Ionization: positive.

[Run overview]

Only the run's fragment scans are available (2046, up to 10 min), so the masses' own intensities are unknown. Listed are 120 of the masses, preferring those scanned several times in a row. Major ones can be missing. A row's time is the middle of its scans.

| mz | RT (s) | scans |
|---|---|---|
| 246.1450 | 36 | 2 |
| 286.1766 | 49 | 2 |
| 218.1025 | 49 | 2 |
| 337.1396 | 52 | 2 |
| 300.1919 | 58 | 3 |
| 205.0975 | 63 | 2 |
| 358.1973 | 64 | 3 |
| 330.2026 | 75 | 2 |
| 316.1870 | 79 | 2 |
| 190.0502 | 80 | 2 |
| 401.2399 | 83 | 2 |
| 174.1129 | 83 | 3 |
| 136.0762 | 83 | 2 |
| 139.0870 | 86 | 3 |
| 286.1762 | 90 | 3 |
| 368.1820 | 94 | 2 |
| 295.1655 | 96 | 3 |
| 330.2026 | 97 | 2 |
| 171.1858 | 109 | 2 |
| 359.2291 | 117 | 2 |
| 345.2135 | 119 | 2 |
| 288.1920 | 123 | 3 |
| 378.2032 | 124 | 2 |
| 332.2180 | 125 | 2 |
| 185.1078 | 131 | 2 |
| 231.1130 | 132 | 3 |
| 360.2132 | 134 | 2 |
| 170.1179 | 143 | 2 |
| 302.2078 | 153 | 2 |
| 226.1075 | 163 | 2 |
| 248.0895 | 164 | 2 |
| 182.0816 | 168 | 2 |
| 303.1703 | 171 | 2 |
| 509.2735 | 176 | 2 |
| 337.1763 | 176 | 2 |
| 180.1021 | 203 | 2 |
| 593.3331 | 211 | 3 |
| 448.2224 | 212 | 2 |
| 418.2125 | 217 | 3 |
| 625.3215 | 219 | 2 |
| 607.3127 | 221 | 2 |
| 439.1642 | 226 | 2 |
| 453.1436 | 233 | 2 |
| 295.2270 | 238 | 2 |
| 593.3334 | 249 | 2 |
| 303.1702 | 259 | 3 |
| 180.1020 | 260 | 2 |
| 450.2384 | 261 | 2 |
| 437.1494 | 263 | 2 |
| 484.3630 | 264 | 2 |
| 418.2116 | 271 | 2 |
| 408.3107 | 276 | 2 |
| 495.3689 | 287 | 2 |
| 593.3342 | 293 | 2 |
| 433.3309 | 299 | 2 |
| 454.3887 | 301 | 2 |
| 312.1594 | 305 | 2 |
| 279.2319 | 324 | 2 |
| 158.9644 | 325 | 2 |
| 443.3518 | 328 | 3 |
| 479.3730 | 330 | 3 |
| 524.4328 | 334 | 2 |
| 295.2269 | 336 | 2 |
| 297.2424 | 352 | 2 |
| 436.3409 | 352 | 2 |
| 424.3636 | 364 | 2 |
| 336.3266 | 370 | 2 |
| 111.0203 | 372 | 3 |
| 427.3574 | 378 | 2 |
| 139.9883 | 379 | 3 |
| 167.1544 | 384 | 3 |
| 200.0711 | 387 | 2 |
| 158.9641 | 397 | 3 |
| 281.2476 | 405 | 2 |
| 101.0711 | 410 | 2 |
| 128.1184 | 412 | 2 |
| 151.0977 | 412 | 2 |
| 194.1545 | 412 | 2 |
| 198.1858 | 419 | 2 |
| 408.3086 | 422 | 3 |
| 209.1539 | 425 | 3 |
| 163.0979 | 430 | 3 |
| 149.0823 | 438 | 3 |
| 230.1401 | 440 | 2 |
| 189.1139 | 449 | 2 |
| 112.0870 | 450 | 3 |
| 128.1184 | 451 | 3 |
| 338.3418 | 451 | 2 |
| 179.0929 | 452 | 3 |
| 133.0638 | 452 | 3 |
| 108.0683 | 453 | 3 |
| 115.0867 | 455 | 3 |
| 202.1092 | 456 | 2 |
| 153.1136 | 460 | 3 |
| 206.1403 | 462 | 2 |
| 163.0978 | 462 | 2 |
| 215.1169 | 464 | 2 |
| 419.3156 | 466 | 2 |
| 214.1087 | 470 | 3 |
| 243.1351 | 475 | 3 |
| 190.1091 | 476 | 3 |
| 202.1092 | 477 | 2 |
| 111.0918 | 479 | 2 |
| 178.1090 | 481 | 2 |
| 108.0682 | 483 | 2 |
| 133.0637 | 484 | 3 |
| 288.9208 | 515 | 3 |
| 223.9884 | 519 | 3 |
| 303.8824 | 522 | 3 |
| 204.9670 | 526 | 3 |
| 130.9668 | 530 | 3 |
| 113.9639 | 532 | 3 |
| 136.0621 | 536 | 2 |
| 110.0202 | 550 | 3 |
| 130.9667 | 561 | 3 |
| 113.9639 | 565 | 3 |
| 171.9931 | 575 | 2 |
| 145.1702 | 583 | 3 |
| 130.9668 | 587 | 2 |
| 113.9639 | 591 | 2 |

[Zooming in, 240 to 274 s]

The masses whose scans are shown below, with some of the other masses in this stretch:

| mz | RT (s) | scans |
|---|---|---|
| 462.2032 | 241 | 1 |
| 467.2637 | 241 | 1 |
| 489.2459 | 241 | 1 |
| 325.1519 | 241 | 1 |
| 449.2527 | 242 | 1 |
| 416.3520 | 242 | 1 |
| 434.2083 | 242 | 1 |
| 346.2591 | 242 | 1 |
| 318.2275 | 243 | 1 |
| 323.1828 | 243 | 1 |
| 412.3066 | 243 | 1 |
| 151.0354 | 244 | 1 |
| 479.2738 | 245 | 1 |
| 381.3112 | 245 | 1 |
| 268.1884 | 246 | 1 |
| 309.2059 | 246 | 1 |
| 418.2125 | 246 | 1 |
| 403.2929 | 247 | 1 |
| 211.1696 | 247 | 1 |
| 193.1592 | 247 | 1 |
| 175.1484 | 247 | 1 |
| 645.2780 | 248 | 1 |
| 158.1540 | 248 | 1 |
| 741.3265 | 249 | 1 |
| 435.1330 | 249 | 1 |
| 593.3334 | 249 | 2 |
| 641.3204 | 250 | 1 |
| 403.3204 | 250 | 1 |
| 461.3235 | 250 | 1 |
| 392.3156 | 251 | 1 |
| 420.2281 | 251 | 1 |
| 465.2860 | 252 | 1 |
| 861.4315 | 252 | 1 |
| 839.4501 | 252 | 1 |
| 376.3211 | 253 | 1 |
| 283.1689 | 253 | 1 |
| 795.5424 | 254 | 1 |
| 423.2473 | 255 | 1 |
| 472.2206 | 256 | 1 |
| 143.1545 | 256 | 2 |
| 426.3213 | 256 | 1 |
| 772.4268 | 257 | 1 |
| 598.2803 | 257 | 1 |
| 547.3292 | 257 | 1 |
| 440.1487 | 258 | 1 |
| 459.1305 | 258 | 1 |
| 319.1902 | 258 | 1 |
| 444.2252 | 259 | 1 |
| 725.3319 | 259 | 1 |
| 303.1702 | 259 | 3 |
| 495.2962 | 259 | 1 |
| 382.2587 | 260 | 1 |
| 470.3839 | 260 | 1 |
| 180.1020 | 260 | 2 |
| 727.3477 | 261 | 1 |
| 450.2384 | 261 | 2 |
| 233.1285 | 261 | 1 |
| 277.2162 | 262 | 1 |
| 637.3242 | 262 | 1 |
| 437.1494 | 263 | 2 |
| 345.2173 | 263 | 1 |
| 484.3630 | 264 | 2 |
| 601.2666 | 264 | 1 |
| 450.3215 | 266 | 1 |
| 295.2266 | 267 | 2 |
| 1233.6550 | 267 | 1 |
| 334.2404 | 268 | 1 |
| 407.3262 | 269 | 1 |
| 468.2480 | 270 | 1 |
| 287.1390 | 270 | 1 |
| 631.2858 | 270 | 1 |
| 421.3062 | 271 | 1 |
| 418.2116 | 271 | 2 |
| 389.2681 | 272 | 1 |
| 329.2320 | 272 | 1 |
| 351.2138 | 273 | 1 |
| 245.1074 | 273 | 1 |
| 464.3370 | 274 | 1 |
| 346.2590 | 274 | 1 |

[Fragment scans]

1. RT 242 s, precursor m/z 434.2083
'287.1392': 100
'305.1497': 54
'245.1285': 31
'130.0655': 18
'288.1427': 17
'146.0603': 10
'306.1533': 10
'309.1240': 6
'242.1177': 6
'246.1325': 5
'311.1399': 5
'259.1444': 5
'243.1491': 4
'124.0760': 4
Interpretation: Tentative composition C25H28N3O4+.
Annotated peaks:
- 124.0760 C7H10NO+
- 130.0655 C9H8N+
- 146.0603 C9H8NO+
- 242.1177 C15H16NO2+
- 243.1491 C15H19N2O+
- 245.1285 C14H17N2O2+
- 259.1444 C15H19N2O2+
- 287.1392 C16H19N2O3+
- 305.1497 C16H21N2O4+
- 309.1240 C18H17N2O3+
- 311.1399 C18H19N2O3+

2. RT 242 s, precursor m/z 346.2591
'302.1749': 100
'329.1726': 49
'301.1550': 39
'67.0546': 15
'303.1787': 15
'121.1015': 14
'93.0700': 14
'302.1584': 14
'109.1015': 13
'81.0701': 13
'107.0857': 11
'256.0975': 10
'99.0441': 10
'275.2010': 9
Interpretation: Ion formula C18H36NO5+; adduct and structure open. This scan alone may not settle the call. Some main peaks are unassigned, so the spectrum may be mixed.

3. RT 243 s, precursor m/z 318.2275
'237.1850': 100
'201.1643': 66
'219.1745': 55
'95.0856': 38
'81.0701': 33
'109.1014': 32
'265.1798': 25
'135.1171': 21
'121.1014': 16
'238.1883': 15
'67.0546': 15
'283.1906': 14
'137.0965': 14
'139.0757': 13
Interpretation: Likely formula C16H28O5 ([M+NH4]+, ion C16H32NO5+).
Annotated peaks:
- 67.0546 C5H7+
- 81.0701 C6H9+
- 95.0856 C7H11+
- 109.1014 C8H13+
- 121.1014 C9H13+
- 135.1171 C10H15+
- 137.0965 C9H13O+
- 139.0757 C8H11O2+
- 201.1643 C15H21+
- 219.1745 C15H23O+
- 237.1850 C15H25O2+
- 265.1798 C16H25O3+
- 283.1906 C16H27O4+

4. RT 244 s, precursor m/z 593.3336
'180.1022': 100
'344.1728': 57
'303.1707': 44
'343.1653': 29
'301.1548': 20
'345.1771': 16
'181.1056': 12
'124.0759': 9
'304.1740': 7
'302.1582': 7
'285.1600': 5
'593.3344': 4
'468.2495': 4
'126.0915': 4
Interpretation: Tentatively Urobilinogen, CCC1=C(C)C(Cc2[nH]c(Cc3[nH]c(CC4NC(=O)C(C)=C4CC)c(C)c3CCC(=O)O)c(CCC(=O)O)c2C)NC1=O (C33H44N4O6, [M+H]+).
Structure candidates for C33H44N4O6 [M+H]+, most likely first:
- Urobilinogen, CCC1=C(C)C(Cc2[nH]c(Cc3[nH]c(CC4NC(=O)C(C)=C4CC)c(C)c3CCC(=O)O)c(CCC(=O)O)c2C)NC1=O: 0.57
- CCC=C(C)C(Cc1[nH]c(C=C2N=C(CC3NC(=O)C(C)=C3CC)C(C)=C2CCC(=O)O)c(CCC(=O)O)c1C)NC=O: 0.05
- not listed: 0.38
Annotated peaks:
- 124.0759 C7H10NO+
- 180.1022 C10H14NO2+
- 285.1600 C17H21N2O2+
- 301.1548 C17H21N2O3+
- 303.1707 C17H23N2O3+
- 343.1653 C19H23N2O4+
- 344.1728 C19H24N2O4+•
- 593.3344 C33H45N4O6+ precursor

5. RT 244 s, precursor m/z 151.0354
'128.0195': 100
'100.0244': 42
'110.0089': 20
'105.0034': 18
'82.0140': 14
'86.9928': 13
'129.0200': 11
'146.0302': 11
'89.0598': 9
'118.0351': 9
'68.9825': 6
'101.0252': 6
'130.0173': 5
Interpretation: Probably not a sample metabolite as such: magnesium adduct ion, MgC5H7N2O2+.

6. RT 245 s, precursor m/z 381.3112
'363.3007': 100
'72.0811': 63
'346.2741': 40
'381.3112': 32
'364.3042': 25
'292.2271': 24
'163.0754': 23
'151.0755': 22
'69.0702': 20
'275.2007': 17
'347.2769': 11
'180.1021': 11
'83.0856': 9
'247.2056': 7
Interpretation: Likely formula C22H40N2O3 ([M+H]+, ion C22H41N2O3+).
Annotated peaks:
- 69.0702 C5H9+
- 72.0811 C4H10N+
- 83.0856 C6H11+
- 151.0755 C9H11O2+
- 163.0754 C10H11O2+
- 180.1021 C10H14NO2+
- 247.2056 C17H27O+
- 292.2271 C18H30NO2+
- 346.2741 C22H36NO2+
- 363.3007 C22H39N2O2+
- 381.3112 C22H41N2O3+ precursor

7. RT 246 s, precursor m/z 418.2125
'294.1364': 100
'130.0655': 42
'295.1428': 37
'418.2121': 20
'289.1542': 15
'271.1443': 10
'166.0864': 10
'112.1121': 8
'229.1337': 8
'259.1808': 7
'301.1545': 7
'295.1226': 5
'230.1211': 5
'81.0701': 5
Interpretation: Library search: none. No formula scored well. Fragments with one fitting formula: 130.0655 C9H8N+, 112.1121 C7H14N+. Commonly read as 130.0655 (indole methylene), though other structures fit.

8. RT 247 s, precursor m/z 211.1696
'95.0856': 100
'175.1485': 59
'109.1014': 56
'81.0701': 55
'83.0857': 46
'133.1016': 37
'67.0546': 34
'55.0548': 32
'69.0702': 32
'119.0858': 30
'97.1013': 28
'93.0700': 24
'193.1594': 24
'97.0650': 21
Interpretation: Probably FA 13:1;O, C13H24O3, as [M+H-H2O]+.
Annotated peaks:
- 55.0548 C4H7+
- 67.0546 C5H7+
- 69.0702 C5H9+
- 81.0701 C6H9+
- 83.0857 C6H11+
- 93.0700 C7H9+
- 95.0856 C7H11+
- 97.0650 C6H9O+
- 97.1013 C7H13+
- 109.1014 C8H13+
- 133.1016 C10H13+
- 175.1485 C13H19+
- 193.1594 C13H21O+

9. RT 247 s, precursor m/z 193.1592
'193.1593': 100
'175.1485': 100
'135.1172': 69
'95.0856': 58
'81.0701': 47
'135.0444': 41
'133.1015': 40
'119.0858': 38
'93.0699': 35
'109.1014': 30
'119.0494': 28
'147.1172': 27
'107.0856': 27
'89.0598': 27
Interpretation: Appears at about the same time as scan 8, and together they fit one molecule, C13H24O3, as [M+H-H2O]+ there and [M+H-2H2O]+ here. That would make the ion C13H21O+.
Annotated peaks:
- 81.0701 C6H9+
- 93.0699 C7H9+
- 95.0856 C7H11+
- 107.0856 C8H11+
- 109.1014 C8H13+
- 119.0858 C9H11+
- 133.1015 C10H13+
- 135.1172 C10H15+
- 147.1172 C11H15+
- 175.1485 C13H19+
- 193.1593 C13H21O+ precursor

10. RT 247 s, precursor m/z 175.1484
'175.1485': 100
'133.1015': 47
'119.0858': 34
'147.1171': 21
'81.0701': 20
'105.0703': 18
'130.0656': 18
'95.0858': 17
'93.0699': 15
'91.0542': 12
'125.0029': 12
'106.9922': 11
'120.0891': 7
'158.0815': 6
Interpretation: Ion formula C13H19+; adduct and structure open. May be an in-source fragment.
Annotated peaks:
- 81.0701 C6H9+
- 91.0542 C7H7+
- 93.0699 C7H9+
- 95.0858 C7H11+
- 105.0703 C8H9+
- 119.0858 C9H11+
- 133.1015 C10H13+
- 147.1171 C11H15+
- 175.1485 C13H19+ precursor

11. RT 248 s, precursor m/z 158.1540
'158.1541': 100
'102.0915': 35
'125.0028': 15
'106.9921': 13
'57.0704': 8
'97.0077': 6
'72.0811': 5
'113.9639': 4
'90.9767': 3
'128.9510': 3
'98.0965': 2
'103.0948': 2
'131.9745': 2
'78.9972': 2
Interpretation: Ion formula C9H20NO+; adduct and structure open.
Annotated peaks:
- 57.0704 C4H9+
- 72.0811 C4H10N+
- 98.0965 C6H12N+
- 102.0915 C5H12NO+
- 158.1541 C9H20NO+ precursor

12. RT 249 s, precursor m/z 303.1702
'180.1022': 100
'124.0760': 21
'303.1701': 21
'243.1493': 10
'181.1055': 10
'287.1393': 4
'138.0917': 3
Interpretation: Ion formula C17H23N2O3+; adduct and structure open. Likely class: Tetrapyrroles and derivatives.
Annotated peaks:
- 124.0760 C7H10NO+
- 180.1022 C10H14NO2+
- 243.1493 C15H19N2O+
- 303.1701 C17H23N2O3+ precursor

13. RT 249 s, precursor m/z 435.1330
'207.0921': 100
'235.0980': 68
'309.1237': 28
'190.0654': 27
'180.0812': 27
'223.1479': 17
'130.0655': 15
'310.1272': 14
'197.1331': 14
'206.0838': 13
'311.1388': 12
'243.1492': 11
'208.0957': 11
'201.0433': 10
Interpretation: Likely formula C22H19ClN6O2 ([M+H]+, ion C22H20ClN6O2+).
Annotated peaks:
- 130.0655 C9H8N+
- 180.0812 C13H10N+
- 190.0654 C14H8N+
- 197.1331 C15H17+
- 201.0433 C8H10ClN2O2+
- 206.0838 C14H10N2+•
- 207.0921 C14H11N2+
- 235.0980 C14H11N4+
- 311.1388 C16H17N5O2+•

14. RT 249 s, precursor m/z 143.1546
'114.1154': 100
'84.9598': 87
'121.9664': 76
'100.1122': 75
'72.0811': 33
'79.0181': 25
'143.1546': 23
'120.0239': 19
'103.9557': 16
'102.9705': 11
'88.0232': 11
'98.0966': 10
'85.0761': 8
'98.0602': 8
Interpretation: Likely formula C8H18N2 ([M+H]+, ion C8H19N2+). Some main peaks are unassigned, so the spectrum may be mixed.

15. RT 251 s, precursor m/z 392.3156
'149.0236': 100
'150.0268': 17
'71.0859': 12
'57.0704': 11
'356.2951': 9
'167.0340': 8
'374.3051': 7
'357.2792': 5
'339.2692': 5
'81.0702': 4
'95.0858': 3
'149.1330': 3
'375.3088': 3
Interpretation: Tentative composition C24H42NO3+.
Annotated peaks:
- 57.0704 C4H9+
- 71.0859 C5H11+
- 149.0236 C8H5O3+
- 339.2692 C24H35O+
- 356.2951 C24H38NO+
- 357.2792 C24H37O2+
- 374.3051 C24H40NO2+

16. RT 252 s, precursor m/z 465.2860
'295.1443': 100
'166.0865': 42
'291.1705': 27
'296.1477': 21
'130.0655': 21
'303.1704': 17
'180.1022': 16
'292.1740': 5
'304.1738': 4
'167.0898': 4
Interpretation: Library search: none. Candidate ion formulas, none certain: C27H37N4O3+, score 0.49. Fragments with one fitting formula: 130.0655 C9H8N+. Commonly read as 130.0655 (indole methylene), though other structures fit.

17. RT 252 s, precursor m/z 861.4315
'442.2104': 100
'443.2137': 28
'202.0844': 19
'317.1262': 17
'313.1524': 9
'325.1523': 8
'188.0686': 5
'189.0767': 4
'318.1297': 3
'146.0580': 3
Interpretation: Tentative composition C50H58N6NaO6+.
Annotated peaks:
- 188.0686 C9H11NNaO2+
- 202.0844 C10H13NNaO2+
- 313.1524 C16H22N2NaO3+
- 317.1262 C18H18N2NaO2+
- 325.1523 C17H22N2NaO3+

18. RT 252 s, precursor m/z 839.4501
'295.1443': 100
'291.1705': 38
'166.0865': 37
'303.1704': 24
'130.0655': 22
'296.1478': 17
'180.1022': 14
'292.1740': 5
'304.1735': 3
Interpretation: Tentative composition C50H59N6O6+. Another ion of the same compound would help confirm this.
Annotated peaks:
- 130.0655 C9H8N+
- 166.0865 C9H12NO2+
- 180.1022 C10H14NO2+
- 291.1705 C16H23N2O3+
- 295.1443 C18H19N2O2+
- 303.1704 C17H23N2O3+

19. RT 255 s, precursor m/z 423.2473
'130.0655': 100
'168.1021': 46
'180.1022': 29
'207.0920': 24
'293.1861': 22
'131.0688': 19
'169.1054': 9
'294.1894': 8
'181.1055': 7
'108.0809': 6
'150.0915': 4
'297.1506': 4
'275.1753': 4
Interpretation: Tentative composition C25H32N3O3+. The selected precursor is its M+1 isotope peak.

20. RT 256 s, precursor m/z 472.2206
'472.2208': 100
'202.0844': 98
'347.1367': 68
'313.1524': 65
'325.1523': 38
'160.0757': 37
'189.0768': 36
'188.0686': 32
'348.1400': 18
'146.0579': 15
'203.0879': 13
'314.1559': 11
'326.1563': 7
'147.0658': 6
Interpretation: Tentative composition C26H31N3NaO4+.
Annotated peaks:
- 146.0579 C7H9NNaO+
- 147.0658 C6H11O4+
- 160.0757 C10H10NO+
- 188.0686 C9H11NNaO2+
- 189.0768 C9H12NNaO2+•
- 202.0844 C10H13NNaO2+
- 313.1524 C16H22N2NaO3+
- 325.1523 C17H22N2NaO3+
- 347.1367 C19H20N2NaO3+
- 472.2208 C26H31N3NaO4+ precursor

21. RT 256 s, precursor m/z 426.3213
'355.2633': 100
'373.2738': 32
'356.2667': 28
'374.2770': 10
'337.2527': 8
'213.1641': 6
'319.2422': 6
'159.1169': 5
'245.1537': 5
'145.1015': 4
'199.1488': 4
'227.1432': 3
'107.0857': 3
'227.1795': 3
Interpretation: [M+NH4]+ of cholic acid (C24H40O5); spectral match. CC(CCC(=O)O)C1CCC2C3C(O)CC4CC(O)CCC4(C)C3CC(O)C12C.
Annotated peaks:
- 107.0857 C8H11+
- 145.1015 C11H13+
- 159.1169 C12H15+
- 199.1488 C15H19+
- 213.1641 C16H21+
- 227.1432 C16H19O+
- 227.1795 C17H23+
- 337.2527 C24H33O+
- 355.2633 C24H35O2+
- 373.2738 C24H37O3+

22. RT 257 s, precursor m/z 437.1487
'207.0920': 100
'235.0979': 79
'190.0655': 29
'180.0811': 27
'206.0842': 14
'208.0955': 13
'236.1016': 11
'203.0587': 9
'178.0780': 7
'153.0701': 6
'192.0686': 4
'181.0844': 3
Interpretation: C22H21ClN6O2, seen as [M+H]+. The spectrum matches Losartan carboxylic acid, [nH]1nnc(-c2ccccc2-c2ccc(Cn3c(CCCC)nc(Cl)c3C(=O)O)cc2)n1 (MSI level 2).
Annotated peaks:
- 153.0701 C12H9+
- 180.0811 C13H10N+
- 190.0655 C14H8N+
- 203.0587 C8H12ClN2O2+ (piece *n1c(CCCC)nc(Cl)c1C(=O)O)
- 206.0842 C14H10N2+•
- 207.0920 C14H11N2+
- 235.0979 C14H11N4+ (piece *Cc1ccc(-c2ccccc2-c2nn[nH]n2)cc1)

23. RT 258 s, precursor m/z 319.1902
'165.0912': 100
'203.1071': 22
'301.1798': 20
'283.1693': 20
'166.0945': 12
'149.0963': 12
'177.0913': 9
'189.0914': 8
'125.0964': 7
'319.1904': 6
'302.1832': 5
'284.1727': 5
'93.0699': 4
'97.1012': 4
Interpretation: Ion formula C19H27O4+; adduct and structure open.
Annotated peaks:
- 93.0699 C7H9+
- 97.1012 C7H13+
- 125.0964 C8H13O+
- 149.0963 C10H13O+
- 165.0912 C10H13O2+
- 177.0913 C11H13O2+
- 189.0914 C12H13O2+
- 203.1071 C13H15O2+
- 283.1693 C19H23O2+
- 301.1798 C19H25O3+
- 319.1904 C19H27O4+ precursor

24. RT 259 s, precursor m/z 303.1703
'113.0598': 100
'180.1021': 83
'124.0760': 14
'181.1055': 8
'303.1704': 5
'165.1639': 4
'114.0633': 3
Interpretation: Tentative composition C17H23N2O3+. This spectrum alone may not be enough to confirm it.
Annotated peaks:
- 113.0598 C6H9O2+
- 124.0760 C7H10NO+
- 180.1021 C10H14NO2+
- 303.1704 C17H23N2O3+ precursor

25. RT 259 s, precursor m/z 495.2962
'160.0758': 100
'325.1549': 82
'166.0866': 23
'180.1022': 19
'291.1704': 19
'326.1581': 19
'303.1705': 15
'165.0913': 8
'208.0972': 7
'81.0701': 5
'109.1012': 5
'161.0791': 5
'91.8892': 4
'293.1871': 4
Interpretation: Tentative composition C28H39N4O4+. This spectrum alone may not be enough to confirm it.
Annotated peaks:
- 81.0701 C6H9+
- 109.1012 C8H13+
- 160.0758 C10H10NO+
- 165.0913 C10H13O2+
- 166.0866 C9H12NO2+
- 180.1022 C10H14NO2+
- 208.0972 C11H14NO3+
- 291.1704 C16H23N2O3+
- 303.1705 C17H23N2O3+
- 325.1549 C19H21N2O3+

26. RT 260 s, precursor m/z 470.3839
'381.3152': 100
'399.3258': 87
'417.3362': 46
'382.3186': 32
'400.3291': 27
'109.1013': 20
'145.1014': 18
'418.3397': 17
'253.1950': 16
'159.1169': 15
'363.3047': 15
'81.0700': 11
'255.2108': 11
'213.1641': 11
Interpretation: Likely formula C27H48O5 ([M+NH4]+, ion C27H52NO5+).
Structure candidates for C27H48O5 [M+NH4]+, most likely first:
- 5beta-Bufol, CC(CCCC(C)(O)CO)C1CCC2C3C(O)CC4CC(O)CCC4(C)C3CC(O)C12C: 0.14
- 5b-Cholestane-3a,7a,12a,24,25-pentol, CC(CCC(O)C(C)(C)O)C1CCC2C3C(O)CC4CC(O)CCC4(C)C3CC(O)C12C: 0.08
- 5b-Cholestane-3a,7a,12a,23R,25-pentol, CC(CC(O)CC(C)(C)O)C1CCC2C3C(O)CC4CC(O)CCC4(C)C3CC(O)C12C: 0.05
- 5beta-cholestane-3alpha,7alpha,12alpha,24,26-pentol, CC(CO)C(O)CCC(C)C1CCC2C3C(O)CC4CC(O)CCC4(C)C3CC(O)C12C: 0.04
- not listed: 0.69
Annotated peaks:
- 81.0700 C6H9+
- 109.1013 C8H13+
- 145.1014 C11H13+
- 159.1169 C12H15+
- 213.1641 C16H21+
- 253.1950 C19H25+
- 255.2108 C19H27+
- 381.3152 C27H41O+
- 399.3258 C27H43O2+
- 417.3362 C27H45O3+

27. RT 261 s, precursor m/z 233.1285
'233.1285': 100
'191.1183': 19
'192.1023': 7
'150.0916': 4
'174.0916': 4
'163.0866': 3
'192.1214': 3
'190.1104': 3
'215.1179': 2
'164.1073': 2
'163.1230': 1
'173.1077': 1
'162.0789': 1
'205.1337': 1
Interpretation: Ion formula C13H17N2O2+; adduct and structure open.
Annotated peaks:
- 150.0916 C9H12NO+
- 163.0866 C9H11N2O+
- 163.1230 C10H15N2+
- 164.1073 C10H14NO+
- 173.1077 C11H13N2+
- 174.0916 C11H12NO+
- 190.1104 C11H14N2O+•
- 191.1183 C11H15N2O+
- 192.1023 C11H14NO2+
- 205.1337 C12H17N2O+
- 215.1179 C13H15N2O+
- 233.1285 C13H17N2O2+ precursor

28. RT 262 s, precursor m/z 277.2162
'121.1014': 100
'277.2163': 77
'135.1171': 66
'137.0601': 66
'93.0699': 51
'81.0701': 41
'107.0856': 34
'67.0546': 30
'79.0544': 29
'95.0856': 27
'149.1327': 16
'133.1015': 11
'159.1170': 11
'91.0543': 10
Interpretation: Ion formula C18H29O2+; adduct and structure open. Likely class: Fatty Acyls.
Annotated peaks:
- 67.0546 C5H7+
- 79.0544 C6H7+
- 81.0701 C6H9+
- 91.0543 C7H7+
- 93.0699 C7H9+
- 95.0856 C7H11+
- 107.0856 C8H11+
- 121.1014 C9H13+
- 133.1015 C10H13+
- 135.1171 C10H15+
- 137.0601 C8H9O2+
- 149.1327 C11H17+
- 159.1170 C12H15+
- 277.2163 C18H29O2+ precursor

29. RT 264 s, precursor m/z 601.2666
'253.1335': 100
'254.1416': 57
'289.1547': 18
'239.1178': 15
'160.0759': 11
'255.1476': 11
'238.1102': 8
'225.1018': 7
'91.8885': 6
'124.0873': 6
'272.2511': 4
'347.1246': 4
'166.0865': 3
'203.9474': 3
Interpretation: Likely formula C33H36N4O7 ([M+H]+, ion C33H37N4O7+). This scan alone may not settle the call.
Annotated peaks:
- 124.0873 C6H10N3+
- 160.0759 C10H10NO+
- 225.1018 C14H13N2O+
- 239.1178 C15H15N2O+
- 253.1335 C16H17N2O+
- 254.1416 C16H18N2O+•
- 289.1547 C16H21N2O3+

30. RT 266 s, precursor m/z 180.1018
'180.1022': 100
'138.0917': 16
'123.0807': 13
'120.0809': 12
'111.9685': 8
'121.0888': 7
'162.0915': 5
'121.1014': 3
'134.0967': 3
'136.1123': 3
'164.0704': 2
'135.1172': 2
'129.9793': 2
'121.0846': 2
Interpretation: Ion formula C10H14NO2+; adduct and structure open. This scan alone may not settle the call.
Annotated peaks:
- 120.0809 C8H10N+
- 121.0888 C8H11N+•
- 121.1014 C9H13+
- 123.0807 C8H11O+
- 134.0967 C9H12N+
- 136.1123 C9H14N+
- 138.0917 C8H12NO+
- 162.0915 C10H12NO+
- 164.0704 C9H10NO2+
- 180.1022 C10H14NO2+ precursor

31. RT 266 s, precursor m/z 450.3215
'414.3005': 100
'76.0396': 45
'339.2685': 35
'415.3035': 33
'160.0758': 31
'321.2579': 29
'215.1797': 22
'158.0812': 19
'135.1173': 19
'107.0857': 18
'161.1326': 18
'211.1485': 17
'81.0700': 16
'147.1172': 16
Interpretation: Neutral formula C26H43NO5 ([M+H]+); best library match Glycoursodeoxycholic acid, SMILES CC(CCC(=O)NCC(=O)O)C1CCC2C3C(O)CC4CC(O)CCC4(C)C3CCC12C. Ambiguous: glycodeoxycholic acid (CC(CCC(=O)NCC(=O)O)C1CCC2C3CCC4CC(O)CCC4(C)C3CC(O)C12C) fits too.
Annotated peaks:
- 76.0396 C2H6NO2+
- 81.0700 C6H9+
- 107.0857 C8H11+
- 135.1173 C10H15+
- 147.1172 C11H15+
- 158.0812 C7H12NO3+
- 161.1326 C12H17+
- 211.1485 C16H19+
- 215.1797 C16H23+
- 321.2579 C24H33+
- 339.2685 C24H35O+
- 414.3005 C26H40NO3+

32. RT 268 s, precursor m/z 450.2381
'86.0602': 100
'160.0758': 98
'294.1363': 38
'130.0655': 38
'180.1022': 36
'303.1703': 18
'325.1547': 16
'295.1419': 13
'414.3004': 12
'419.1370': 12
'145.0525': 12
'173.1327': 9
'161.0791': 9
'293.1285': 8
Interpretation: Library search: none. No formula scored well. Fragments with one fitting formula: 173.1327 C13H17+, 130.0655 C9H8N+, 86.0602 C4H8NO+. Commonly read as 130.0655 (indole methylene), though other structures fit.

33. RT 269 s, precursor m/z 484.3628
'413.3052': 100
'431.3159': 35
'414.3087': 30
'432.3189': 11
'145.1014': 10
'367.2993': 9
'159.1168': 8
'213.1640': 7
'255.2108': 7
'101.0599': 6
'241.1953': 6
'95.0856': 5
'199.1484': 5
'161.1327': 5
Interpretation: Likely formula C27H46O6 ([M+NH4]+, ion C27H50NO6+).
Structure candidates for C27H46O6 [M+NH4]+, most likely first:
- CC(CCC(O)C(C)C(=O)O)C1CCC2C3C(O)CC4CC(O)CCC4(C)C3CC(O)C12C: 0.13
- CC(CCCC(C)(O)C(=O)O)C1CCC2C3C(O)CC4CC(O)CCC4(C)C3CC(O)C12C: 0.11
- CC(CCC(O)C(C)C(=O)O)C1C(O)CC2C3C(O)CC4CC(O)CCC4(C)C3CCC21C: 0.03
- not listed: 0.73
Annotated peaks:
- 95.0856 C7H11+
- 101.0599 C5H9O2+
- 145.1014 C11H13+
- 159.1168 C12H15+
- 161.1327 C12H17+
- 199.1484 C15H19+
- 213.1640 C16H21+
- 241.1953 C18H25+
- 255.2108 C19H27+
- 367.2993 C26H39O+
- 413.3052 C27H41O3+
- 431.3159 C27H43O4+

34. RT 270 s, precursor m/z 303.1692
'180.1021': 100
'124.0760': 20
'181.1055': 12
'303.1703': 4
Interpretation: Tentative composition C17H23N2O3+.
Annotated peaks:
- 124.0760 C7H10NO+
- 180.1021 C10H14NO2+
- 303.1703 C17H23N2O3+ precursor

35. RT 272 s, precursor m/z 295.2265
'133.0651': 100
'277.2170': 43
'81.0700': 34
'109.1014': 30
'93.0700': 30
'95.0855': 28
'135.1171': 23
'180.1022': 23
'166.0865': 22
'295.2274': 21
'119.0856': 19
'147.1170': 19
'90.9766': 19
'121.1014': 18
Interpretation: Ion formula C18H31O3+; adduct and structure open.
Annotated peaks:
- 81.0700 C6H9+
- 93.0700 C7H9+
- 95.0855 C7H11+
- 109.1014 C8H13+
- 119.0856 C9H11+
- 121.1014 C9H13+
- 133.0651 C9H9O+
- 135.1171 C10H15+
- 147.1170 C11H15+
- 277.2170 C18H29O2+
- 295.2274 C18H31O3+ precursor

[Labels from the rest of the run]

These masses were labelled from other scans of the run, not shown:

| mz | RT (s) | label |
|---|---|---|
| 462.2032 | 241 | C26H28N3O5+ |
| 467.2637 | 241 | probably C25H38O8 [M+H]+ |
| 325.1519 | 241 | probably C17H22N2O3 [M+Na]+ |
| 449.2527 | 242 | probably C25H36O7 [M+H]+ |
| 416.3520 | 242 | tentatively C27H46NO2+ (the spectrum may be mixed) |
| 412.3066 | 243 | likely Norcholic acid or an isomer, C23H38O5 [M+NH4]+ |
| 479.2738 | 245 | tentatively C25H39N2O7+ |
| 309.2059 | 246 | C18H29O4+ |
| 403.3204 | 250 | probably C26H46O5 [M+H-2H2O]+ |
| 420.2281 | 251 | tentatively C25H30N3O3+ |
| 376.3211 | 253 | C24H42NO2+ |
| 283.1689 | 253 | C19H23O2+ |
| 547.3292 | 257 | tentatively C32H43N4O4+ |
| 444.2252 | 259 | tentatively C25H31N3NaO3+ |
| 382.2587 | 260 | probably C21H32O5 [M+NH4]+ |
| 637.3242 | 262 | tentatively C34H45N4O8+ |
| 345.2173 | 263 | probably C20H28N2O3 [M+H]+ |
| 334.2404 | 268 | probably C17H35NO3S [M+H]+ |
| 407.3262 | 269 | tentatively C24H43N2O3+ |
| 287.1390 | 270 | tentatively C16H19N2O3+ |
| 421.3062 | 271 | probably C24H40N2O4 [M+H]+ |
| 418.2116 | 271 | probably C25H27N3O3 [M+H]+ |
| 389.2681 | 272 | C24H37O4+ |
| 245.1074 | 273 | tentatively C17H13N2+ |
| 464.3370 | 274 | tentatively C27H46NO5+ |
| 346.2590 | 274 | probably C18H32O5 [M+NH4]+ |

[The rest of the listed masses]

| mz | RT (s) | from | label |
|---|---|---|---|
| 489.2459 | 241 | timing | probably [M+Na]+ of the molecule that gives 467.2637 (C25H38O8) |
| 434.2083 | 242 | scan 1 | tentatively C25H28N3O4+ |
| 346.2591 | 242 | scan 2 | probably C18H36NO5+ (the spectrum may be mixed) |
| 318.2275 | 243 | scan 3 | probably C16H28O5 [M+NH4]+ |
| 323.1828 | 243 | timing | probably [M+Na]+ of the molecule that gives 318.2275 (C16H28O5) |
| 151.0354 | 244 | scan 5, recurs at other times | probably a magnesium adduct ion (perhaps background, or a peak's tail) |
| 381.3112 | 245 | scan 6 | probably C22H40N2O3 [M+H]+ |
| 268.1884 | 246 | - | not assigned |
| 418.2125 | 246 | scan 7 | not assigned |
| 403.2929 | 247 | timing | probably [M+Na]+ of the molecule that gives 381.3112 (C22H40N2O3) |
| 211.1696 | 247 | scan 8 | likely FA 13:1;O, C13H24O3 [M+H-H2O]+ |
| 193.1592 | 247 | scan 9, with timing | probably [M+H-2H2O]+ of the molecule that gives 211.1696 (likely FA 13:1;O) |
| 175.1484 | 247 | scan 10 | C13H19+ |
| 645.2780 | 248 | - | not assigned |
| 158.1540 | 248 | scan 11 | C9H20NO+ |
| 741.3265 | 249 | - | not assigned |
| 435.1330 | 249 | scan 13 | probably C22H19ClN6O2 [M+H]+ |
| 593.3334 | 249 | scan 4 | tentatively Urobilinogen, C33H44N4O6 [M+H]+ |
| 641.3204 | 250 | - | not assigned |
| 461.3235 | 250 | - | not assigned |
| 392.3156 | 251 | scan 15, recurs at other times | tentatively C24H42NO3+ (perhaps background, or a peak's tail) |
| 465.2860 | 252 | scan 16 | not assigned |
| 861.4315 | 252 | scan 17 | tentatively C50H58N6NaO6+ |
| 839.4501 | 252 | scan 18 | tentatively C50H59N6O6+ |
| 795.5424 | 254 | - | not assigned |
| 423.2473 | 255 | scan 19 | perhaps an isotope peak of C25H32N3O3+ |
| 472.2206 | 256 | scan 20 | tentatively C26H31N3NaO4+ |
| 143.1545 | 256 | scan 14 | probably C8H18N2 [M+H]+ (the spectrum may be mixed) |
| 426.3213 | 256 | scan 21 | putatively cholic acid, C24H40O5 [M+NH4]+ |
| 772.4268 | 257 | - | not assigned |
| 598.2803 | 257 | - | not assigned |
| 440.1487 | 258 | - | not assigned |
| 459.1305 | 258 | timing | probably [M+Na]+ of the molecule that gives 437.1494 (putatively Losartan carboxylic acid) |
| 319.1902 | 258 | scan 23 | C19H27O4+ |
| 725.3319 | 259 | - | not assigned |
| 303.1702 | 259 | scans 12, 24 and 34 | C17H23N2O3+ |
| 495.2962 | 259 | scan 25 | tentatively C28H39N4O4+ |
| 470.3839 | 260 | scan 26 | probably C27H48O5 [M+NH4]+ |
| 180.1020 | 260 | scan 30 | probably C10H14NO2+ |
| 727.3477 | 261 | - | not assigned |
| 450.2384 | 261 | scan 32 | not assigned |
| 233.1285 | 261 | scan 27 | C13H17N2O2+ |
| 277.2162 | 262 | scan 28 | C18H29O2+ |
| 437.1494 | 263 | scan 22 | putatively Losartan carboxylic acid, C22H21ClN6O2 [M+H]+ |
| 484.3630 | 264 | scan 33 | probably C27H46O6 [M+NH4]+ |
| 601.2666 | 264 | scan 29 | probably C33H36N4O7 [M+H]+ |
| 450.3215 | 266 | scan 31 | putatively Glycoursodeoxycholic acid or an isomer, C26H43NO5 [M+H]+ |
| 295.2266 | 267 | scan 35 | C18H31O3+ |
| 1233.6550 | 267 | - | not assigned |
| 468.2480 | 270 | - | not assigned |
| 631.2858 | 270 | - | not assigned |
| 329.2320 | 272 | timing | probably [M+H]+ of the molecule that gives 346.2590 (C18H32O5) |
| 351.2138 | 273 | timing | probably [M+Na]+ of the molecule that gives 346.2590 (C18H32O5) |

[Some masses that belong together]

- At 241 s, 2 masses probably come from one molecule, C25H38O8: 467.2637 [M+H]+ and 489.2459 [M+Na]+.
- At 243 s, 2 masses probably come from one molecule, C16H28O5: 318.2275 [M+NH4]+ and 323.1828 [M+Na]+.
- At 245 s, 2 masses probably come from one molecule, C22H40N2O3: 381.3112 [M+H]+ and 403.2929 [M+Na]+.
- At 247 s, 2 masses probably come from one molecule, likely FA 13:1;O (C13H24O3): 211.1696 [M+H-H2O]+ and 193.1592 [M+H-2H2O]+.
- At 263 s, 2 masses probably come from one molecule, putatively Losartan carboxylic acid (C22H21ClN6O2): 437.1494 [M+H]+ and 459.1305 [M+Na]+.
- At 274 s, 3 masses probably come from one molecule, C18H32O5: 346.2590 [M+NH4]+, 329.2320 [M+H]+ and 351.2138 [M+Na]+.